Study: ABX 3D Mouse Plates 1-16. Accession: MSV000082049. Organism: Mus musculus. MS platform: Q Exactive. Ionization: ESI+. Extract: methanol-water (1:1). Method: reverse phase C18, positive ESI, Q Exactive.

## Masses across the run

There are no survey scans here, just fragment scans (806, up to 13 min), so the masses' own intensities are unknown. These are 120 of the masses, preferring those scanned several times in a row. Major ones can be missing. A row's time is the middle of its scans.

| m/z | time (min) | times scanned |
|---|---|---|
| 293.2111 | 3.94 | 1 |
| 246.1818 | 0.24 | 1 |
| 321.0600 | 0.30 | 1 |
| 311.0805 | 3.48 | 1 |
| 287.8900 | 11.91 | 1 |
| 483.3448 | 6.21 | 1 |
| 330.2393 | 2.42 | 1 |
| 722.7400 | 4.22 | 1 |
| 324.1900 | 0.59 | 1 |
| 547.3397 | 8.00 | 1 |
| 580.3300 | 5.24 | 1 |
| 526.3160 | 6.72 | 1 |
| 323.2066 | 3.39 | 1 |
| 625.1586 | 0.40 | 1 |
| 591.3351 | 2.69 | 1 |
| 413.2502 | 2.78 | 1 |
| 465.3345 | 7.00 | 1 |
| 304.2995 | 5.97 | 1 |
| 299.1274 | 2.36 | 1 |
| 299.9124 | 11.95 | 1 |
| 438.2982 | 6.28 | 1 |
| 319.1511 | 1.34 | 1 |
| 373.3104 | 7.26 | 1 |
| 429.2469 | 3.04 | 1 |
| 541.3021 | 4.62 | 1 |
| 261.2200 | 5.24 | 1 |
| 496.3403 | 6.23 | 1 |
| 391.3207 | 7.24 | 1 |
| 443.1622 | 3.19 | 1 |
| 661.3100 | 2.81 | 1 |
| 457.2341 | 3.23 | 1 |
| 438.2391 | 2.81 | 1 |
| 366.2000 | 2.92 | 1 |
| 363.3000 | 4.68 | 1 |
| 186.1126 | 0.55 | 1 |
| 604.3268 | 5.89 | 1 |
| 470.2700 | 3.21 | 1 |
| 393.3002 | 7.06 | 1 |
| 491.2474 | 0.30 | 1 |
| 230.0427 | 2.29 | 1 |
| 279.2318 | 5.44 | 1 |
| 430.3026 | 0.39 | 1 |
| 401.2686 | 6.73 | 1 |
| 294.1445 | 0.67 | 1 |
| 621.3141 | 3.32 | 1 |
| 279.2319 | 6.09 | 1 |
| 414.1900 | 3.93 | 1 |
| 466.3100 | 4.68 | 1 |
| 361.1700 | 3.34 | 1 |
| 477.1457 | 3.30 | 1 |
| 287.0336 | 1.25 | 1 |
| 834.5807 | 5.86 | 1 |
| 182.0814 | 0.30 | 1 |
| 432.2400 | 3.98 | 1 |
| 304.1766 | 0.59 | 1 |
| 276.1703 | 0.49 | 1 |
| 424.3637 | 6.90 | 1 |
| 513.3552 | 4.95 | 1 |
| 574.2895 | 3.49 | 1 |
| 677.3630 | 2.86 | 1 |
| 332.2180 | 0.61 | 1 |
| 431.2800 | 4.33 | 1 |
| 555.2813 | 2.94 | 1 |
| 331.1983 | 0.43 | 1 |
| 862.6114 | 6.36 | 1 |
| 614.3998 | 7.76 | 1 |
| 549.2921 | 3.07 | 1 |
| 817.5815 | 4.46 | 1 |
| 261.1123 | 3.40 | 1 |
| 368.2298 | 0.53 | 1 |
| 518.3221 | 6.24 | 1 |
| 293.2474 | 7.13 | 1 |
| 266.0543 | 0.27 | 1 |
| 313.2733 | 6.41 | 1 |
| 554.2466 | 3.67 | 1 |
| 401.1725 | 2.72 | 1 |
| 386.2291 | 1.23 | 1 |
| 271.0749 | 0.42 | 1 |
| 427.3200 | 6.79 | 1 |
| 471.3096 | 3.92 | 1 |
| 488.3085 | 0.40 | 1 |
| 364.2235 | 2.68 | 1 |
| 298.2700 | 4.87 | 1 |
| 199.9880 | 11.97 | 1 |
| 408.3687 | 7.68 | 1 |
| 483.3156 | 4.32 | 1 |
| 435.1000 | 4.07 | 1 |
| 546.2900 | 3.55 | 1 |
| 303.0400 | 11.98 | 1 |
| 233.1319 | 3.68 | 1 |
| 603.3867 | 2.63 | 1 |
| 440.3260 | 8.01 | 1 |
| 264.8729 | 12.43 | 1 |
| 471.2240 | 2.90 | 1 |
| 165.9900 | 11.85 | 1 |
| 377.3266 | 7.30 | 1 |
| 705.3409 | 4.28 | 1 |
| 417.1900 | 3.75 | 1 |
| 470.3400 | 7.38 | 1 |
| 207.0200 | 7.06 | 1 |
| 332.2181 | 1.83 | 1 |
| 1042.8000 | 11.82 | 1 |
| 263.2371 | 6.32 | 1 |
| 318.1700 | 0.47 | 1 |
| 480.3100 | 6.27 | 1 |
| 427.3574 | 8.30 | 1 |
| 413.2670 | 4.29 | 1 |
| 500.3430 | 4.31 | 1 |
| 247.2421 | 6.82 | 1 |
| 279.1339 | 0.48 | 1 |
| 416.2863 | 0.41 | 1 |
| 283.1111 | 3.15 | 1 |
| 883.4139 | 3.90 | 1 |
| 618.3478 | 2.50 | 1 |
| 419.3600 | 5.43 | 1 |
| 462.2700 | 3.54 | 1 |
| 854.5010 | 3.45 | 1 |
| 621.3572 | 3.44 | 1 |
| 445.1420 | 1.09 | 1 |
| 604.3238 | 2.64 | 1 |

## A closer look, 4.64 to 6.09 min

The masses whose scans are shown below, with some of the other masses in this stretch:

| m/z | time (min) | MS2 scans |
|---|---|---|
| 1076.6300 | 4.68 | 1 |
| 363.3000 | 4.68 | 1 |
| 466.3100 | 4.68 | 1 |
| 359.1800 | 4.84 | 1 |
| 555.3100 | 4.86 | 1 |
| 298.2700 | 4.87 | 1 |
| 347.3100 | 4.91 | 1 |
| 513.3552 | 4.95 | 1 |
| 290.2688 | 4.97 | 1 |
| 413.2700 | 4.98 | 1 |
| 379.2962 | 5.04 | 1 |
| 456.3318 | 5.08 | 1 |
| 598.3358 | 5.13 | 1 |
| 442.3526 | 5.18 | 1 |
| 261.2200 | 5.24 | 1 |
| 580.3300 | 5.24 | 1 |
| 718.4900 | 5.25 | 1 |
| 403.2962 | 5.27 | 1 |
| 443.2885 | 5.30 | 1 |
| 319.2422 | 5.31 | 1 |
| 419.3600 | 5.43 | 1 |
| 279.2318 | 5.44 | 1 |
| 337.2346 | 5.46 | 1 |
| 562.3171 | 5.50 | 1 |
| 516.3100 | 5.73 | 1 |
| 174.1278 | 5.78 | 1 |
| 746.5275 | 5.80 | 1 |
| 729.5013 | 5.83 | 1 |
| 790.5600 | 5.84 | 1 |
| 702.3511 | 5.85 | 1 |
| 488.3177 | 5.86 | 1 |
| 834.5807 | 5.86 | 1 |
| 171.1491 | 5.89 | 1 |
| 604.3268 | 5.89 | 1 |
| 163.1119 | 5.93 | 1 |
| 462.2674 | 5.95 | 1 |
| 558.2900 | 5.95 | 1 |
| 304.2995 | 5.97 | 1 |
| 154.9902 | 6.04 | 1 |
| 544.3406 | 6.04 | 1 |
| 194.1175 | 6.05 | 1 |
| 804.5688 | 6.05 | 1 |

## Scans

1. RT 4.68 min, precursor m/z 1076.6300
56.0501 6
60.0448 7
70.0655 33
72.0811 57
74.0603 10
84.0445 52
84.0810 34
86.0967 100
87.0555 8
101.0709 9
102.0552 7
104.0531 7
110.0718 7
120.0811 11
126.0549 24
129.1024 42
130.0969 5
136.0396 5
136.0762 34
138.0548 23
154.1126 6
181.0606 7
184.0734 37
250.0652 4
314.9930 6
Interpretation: Small ions: 136.0762 C8H10NO+, 129.1024 C6H13N2O+, 126.0549 C6H8NO2+, 120.0811 C8H10N+, 110.0718 C5H8N3+, 102.0552 C4H8NO2+, 101.0709 C4H9N2O+, 87.0555 C3H7N2O+, 86.0967 C5H12N+, 84.0810 C5H10N+, 84.0445 C4H6NO+, 74.0603 C3H8NO+, 72.0811 C4H10N+, 70.0655 C4H8N+, 60.0448 C2H6NO+, 56.0501 C3H6N+. Possible markers: 136.0762 (tyrosine immonium), 84.0810 (lysine or pipecolate immonium), 84.0445 (glutamate or glutamine fragment).

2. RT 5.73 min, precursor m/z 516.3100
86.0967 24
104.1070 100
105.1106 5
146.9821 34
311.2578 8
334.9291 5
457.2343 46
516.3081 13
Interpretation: Small ions: 104.1070 C5H14NO+, 86.0967 C5H12N+. Possible markers: 104.1070 (choline), 86.0967 (leucine or isoleucine immonium).

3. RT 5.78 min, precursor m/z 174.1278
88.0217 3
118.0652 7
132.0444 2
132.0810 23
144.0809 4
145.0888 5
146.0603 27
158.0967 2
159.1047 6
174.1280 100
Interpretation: [M+H]+ of C12H15N; best candidate, uncertain: 2,2,4-Trimethyl-1,2-dihydroquinoline, CC1=CC(C)(C)Nc2ccccc21. Estimated probability 0.52.
Chance of each structure for C12H15N [M+H]+:
  2,2,4-Trimethyl-1,2-dihydroquinoline, CC1=CC(C)(C)Nc2ccccc21 (0.52)
  other (0.48)
Peak formulas, by exact mass:
  174.1280 C12H16N+ (precursor)
  159.1047 C11H13N+•
  158.0967 C11H12N+ (loss of CH4)
  145.0888 C10H11N+•
  144.0809 C10H10N+ (loss of C2H6)
  132.0810 C9H10N+ (loss of C3H6)
  118.0652 C8H8N+ (loss of C4H8)

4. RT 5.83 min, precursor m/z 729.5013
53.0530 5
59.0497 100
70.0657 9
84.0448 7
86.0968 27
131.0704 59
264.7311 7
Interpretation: Small ions: 131.0704 C6H11O3+, 86.0968 C5H12N+, 84.0448 C4H6NO+, 70.0657 C4H8N+, 59.0497 C3H7O+. Possible markers: 86.0968 (leucine or isoleucine immonium).

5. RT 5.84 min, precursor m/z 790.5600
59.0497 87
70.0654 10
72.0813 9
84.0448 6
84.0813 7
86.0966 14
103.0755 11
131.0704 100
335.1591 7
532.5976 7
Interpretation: Small ions: 131.0704 C6H11O3+, 103.0755 C5H11O2+, 86.0966 C5H12N+, 84.0813 C5H10N+, 84.0448 C4H6NO+, 72.0813 C4H10N+, 70.0654 C4H8N+, 59.0497 C3H7O+.

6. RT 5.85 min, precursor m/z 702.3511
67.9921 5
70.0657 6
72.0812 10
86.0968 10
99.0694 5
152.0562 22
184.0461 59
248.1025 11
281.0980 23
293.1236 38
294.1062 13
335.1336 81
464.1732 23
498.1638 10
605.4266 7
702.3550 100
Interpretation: C33H53N5NaO8S+; most likely C33H53N5O8S as [M+Na]+. No structure assigned. A better scan would help confirm this. Estimated probability 0.71.
Peak formulas, by exact mass:
  702.3550 C33H53N5NaO8S+ (precursor)
  498.1638 C18H29N5NaO8S+
  86.0968 C5H12N+
  72.0812 C4H10N+
  70.0657 C4H8N+

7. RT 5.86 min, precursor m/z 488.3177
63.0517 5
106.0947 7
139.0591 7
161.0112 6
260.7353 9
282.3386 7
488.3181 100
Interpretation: Ion formula probably C27H47NNaO3S+. Another ion of the same compound would help confirm this.

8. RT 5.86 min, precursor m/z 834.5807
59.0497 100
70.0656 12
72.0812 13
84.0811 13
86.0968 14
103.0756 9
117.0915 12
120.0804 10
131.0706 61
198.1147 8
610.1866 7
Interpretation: Small ions: 131.0706 C6H11O3+, 120.0804 C8H10N+, 117.0915 C6H13O2+, 103.0756 C5H11O2+, 86.0968 C5H12N+, 84.0811 C5H10N+, 72.0812 C4H10N+, 70.0656 C4H8N+, 59.0497 C3H7O+.

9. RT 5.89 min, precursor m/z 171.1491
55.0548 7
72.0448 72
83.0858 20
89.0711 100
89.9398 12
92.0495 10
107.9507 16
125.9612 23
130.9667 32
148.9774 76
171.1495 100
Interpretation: Tentatively 3-Cyclohexyl-1,1-dimethylurea, CN(C)C(=O)NC1CCCCC1 or a related isomer (C9H18N2O, [M+H]+). Estimated probability 0.65.
Chance of each structure for C9H18N2O [M+H]+:
  3-Cyclohexyl-1,1-dimethylurea, CN(C)C(=O)NC1CCCCC1 (0.35)
  other (0.65)
Peak formulas, by exact mass:
  171.1495 C9H19N2O+ (precursor)
  92.0495 C6H6N+
  89.0711 C3H9N2O+ (loss of C6H10)
  83.0858 C6H11+ (loss of C3H8N2O)
  72.0448 C3H6NO+ (loss of C6H13N)
  55.0548 C4H7+

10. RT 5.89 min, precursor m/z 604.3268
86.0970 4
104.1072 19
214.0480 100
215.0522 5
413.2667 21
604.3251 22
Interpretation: C34H47NNaO7+; most likely C34H47NO7 as [M+Na]+. No structure assigned. Estimated probability 0.81.
Chance of each structure for C34H47NO7 [M+Na]+:
  CC(CCC(=O)O)C1CCC2C3C(O)CC4CC(OC(=O)CC5C(=O)Nc6ccccc65)CCC4(C)C3CC(O)C12C (in silico) (0.17)
  other (0.83)
Peak formulas, by exact mass:
  604.3251 C34H47NNaO7+ (precursor)
  413.2667 C24H38NaO4+
  214.0480 C10H9NNaO3+
  104.1072 C5H14NO+
  86.0970 C5H12N+

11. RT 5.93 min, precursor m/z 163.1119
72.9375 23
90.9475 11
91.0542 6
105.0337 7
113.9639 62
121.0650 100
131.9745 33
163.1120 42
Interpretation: Ion formula probably C11H15O+.

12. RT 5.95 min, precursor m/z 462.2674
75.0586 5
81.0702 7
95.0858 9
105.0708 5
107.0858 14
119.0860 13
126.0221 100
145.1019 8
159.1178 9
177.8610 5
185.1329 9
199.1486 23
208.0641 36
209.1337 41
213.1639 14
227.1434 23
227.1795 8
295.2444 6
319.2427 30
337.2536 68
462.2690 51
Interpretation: Ion formula probably C26H40NO4S+. Estimated probability 0.64.
Peak formulas, by exact mass:
  462.2690 C26H40NO4S+ (precursor)
  337.2536 C24H33O+
  319.2427 C24H31+
  227.1795 C17H23+
  227.1434 C16H19O+
  213.1639 C16H21+
  209.1337 C16H17+
  208.0641 C7H14NO4S+
  199.1486 C15H19+
  185.1329 C14H17+
  159.1178 C12H15+
  145.1019 C11H13+
  126.0221 C2H8NO3S+
  119.0860 C9H11+
  107.0858 C8H11+
  105.0708 C8H9+
  95.0858 C7H11+
  81.0702 C6H9+

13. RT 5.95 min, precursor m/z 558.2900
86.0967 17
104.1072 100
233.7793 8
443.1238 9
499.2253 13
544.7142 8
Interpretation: Small ions: 104.1072 C5H14NO+, 86.0967 C5H12N+. Possible markers: 104.1072 (choline), 86.0967 (leucine or isoleucine immonium). Ranked ion formulas (unconfirmed): C27H44NO11+ 0.09.

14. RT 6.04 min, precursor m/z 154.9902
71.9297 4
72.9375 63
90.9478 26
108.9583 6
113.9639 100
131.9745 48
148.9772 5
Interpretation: Likely inorganic or metal-containing ion. Estimated probability 0.80.

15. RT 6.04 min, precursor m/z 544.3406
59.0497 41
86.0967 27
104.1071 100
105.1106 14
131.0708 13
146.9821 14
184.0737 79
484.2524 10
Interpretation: A weak lead: LPC 20:4, C28H50NO7P, [M+H]+. Estimated probability 0.59.
Peak formulas, by exact mass:
  184.0737 C5H15NO4P+
  131.0708 C6H11O3+
  104.1071 C5H14NO+
  86.0967 C5H12N+
  59.0497 C3H7O+

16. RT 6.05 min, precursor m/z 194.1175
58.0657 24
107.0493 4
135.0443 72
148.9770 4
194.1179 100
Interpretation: [M]+ of C11H16NO2; best candidate, uncertain: (4-carboxyphenyl)methyl-trimethylazanium, C[N+](C)(C)Cc1ccc(C(=O)O)cc1. Estimated probability 0.58.
Chance of each structure for C11H16NO2 [M]+:
  (4-carboxyphenyl)methyl-trimethylazanium, C[N+](C)(C)Cc1ccc(C(=O)O)cc1 (0.58)
  (3-carboxyphenyl)methyl-trimethylazanium, C[N+](C)(C)Cc1cccc(C(=O)O)c1 (0.06)
  other (0.36)
Peak formulas, by exact mass:
  194.1179 C11H16NO2+ (precursor)
  135.0443 C8H7O2+ (loss of C3H9N)
  107.0493 C7H7O+ (loss of C4H9NO)
  58.0657 C3H8N+

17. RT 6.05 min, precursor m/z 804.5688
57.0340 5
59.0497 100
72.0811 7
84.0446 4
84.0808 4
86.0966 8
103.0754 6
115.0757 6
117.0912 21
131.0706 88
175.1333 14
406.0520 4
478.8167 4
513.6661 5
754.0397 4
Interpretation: Ion formula probably C39H82NO15+. Estimated probability 0.69.
Chance of each structure for C39H78O15 [M+NH4]+:
  CC(O)COC(C)COC(C)COC(C)COC(C)COC(C)COC(C)COC(C)COC(C)COC(C)COC(C)COC(C)COC(C)C(=O)O (in silico) (0.11)
  CC(O)COC(C)COC(C)COC(C)COC(C)COC(C)COC(C)COC(C)COC(C)COC(C)COC(C)COC(C)COCCC(=O)O (0.06)
  other (0.83)
Peak formulas, by exact mass:
  175.1333 C9H19O3+
  131.0706 C6H11O3+
  117.0912 C6H13O2+
  115.0757 C6H11O2+
  103.0754 C5H11O2+
  59.0497 C3H7O+
  57.0340 C3H5O+

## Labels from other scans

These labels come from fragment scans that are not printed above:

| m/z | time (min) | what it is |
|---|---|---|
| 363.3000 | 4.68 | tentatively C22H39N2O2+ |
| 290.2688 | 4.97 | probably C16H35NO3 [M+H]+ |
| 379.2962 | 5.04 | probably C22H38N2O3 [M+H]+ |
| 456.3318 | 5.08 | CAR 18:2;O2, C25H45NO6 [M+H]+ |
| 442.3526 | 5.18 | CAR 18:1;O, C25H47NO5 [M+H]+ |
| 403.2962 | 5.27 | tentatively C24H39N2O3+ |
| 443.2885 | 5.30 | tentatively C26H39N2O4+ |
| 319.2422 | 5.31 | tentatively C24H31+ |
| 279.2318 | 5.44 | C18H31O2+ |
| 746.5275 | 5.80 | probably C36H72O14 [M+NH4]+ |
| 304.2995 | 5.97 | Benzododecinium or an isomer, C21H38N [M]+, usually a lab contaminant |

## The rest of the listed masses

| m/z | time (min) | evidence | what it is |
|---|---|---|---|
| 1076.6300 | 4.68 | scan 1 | unlabelled |
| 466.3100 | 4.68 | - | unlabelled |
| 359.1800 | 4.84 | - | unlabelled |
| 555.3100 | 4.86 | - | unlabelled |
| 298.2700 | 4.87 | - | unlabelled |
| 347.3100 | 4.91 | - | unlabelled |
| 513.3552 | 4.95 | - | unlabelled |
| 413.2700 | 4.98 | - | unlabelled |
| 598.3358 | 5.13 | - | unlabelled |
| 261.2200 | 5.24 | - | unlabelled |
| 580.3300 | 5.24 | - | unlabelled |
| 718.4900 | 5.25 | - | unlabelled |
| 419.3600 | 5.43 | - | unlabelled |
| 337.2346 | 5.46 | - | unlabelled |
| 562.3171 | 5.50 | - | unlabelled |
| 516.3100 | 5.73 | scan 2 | unlabelled |
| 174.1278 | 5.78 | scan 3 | tentatively 2,2,4-Trimethyl-1,2-dihydroquinoline, C12H15N [M+H]+, usually a lab contaminant |
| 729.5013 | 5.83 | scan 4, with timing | probably [M+H]+ of the molecule that gives 746.5275 (C36H72O14) |
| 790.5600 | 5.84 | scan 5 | unlabelled |
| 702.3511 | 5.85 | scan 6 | probably C33H53N5O8S [M+Na]+ |
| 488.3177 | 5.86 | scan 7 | tentatively C27H47NNaO3S+ |
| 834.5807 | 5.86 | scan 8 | unlabelled |
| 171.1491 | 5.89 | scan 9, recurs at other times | tentatively 3-Cyclohexyl-1,1-dimethylurea or an isomer, C9H18N2O [M+H]+ (perhaps background, or a peak's tail) |
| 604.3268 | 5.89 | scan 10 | probably C34H47NO7 [M+Na]+ |
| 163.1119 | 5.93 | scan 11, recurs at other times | tentatively C11H15O+ (perhaps background, or a peak's tail) |
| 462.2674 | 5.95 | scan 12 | tentatively C26H40NO4S+ |
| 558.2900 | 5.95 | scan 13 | unlabelled |
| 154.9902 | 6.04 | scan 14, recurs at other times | probably an inorganic or metal-containing ion (perhaps background, or a peak's tail) |
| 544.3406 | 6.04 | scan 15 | tentatively LPC 20:4, C28H50NO7P [M+H]+ |
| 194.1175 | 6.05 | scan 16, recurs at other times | tentatively (4-carboxyphenyl)methyl-trimethylazanium, C11H16NO2 [M]+, usually a lab contaminant (perhaps background, or a peak's tail) |
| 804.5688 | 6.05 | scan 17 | tentatively C39H82NO15+ |

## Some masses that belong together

- At 5.80 min, 2 masses probably come from one molecule, C36H72O14: 746.5275 [M+NH4]+ and 729.5013 [M+H]+.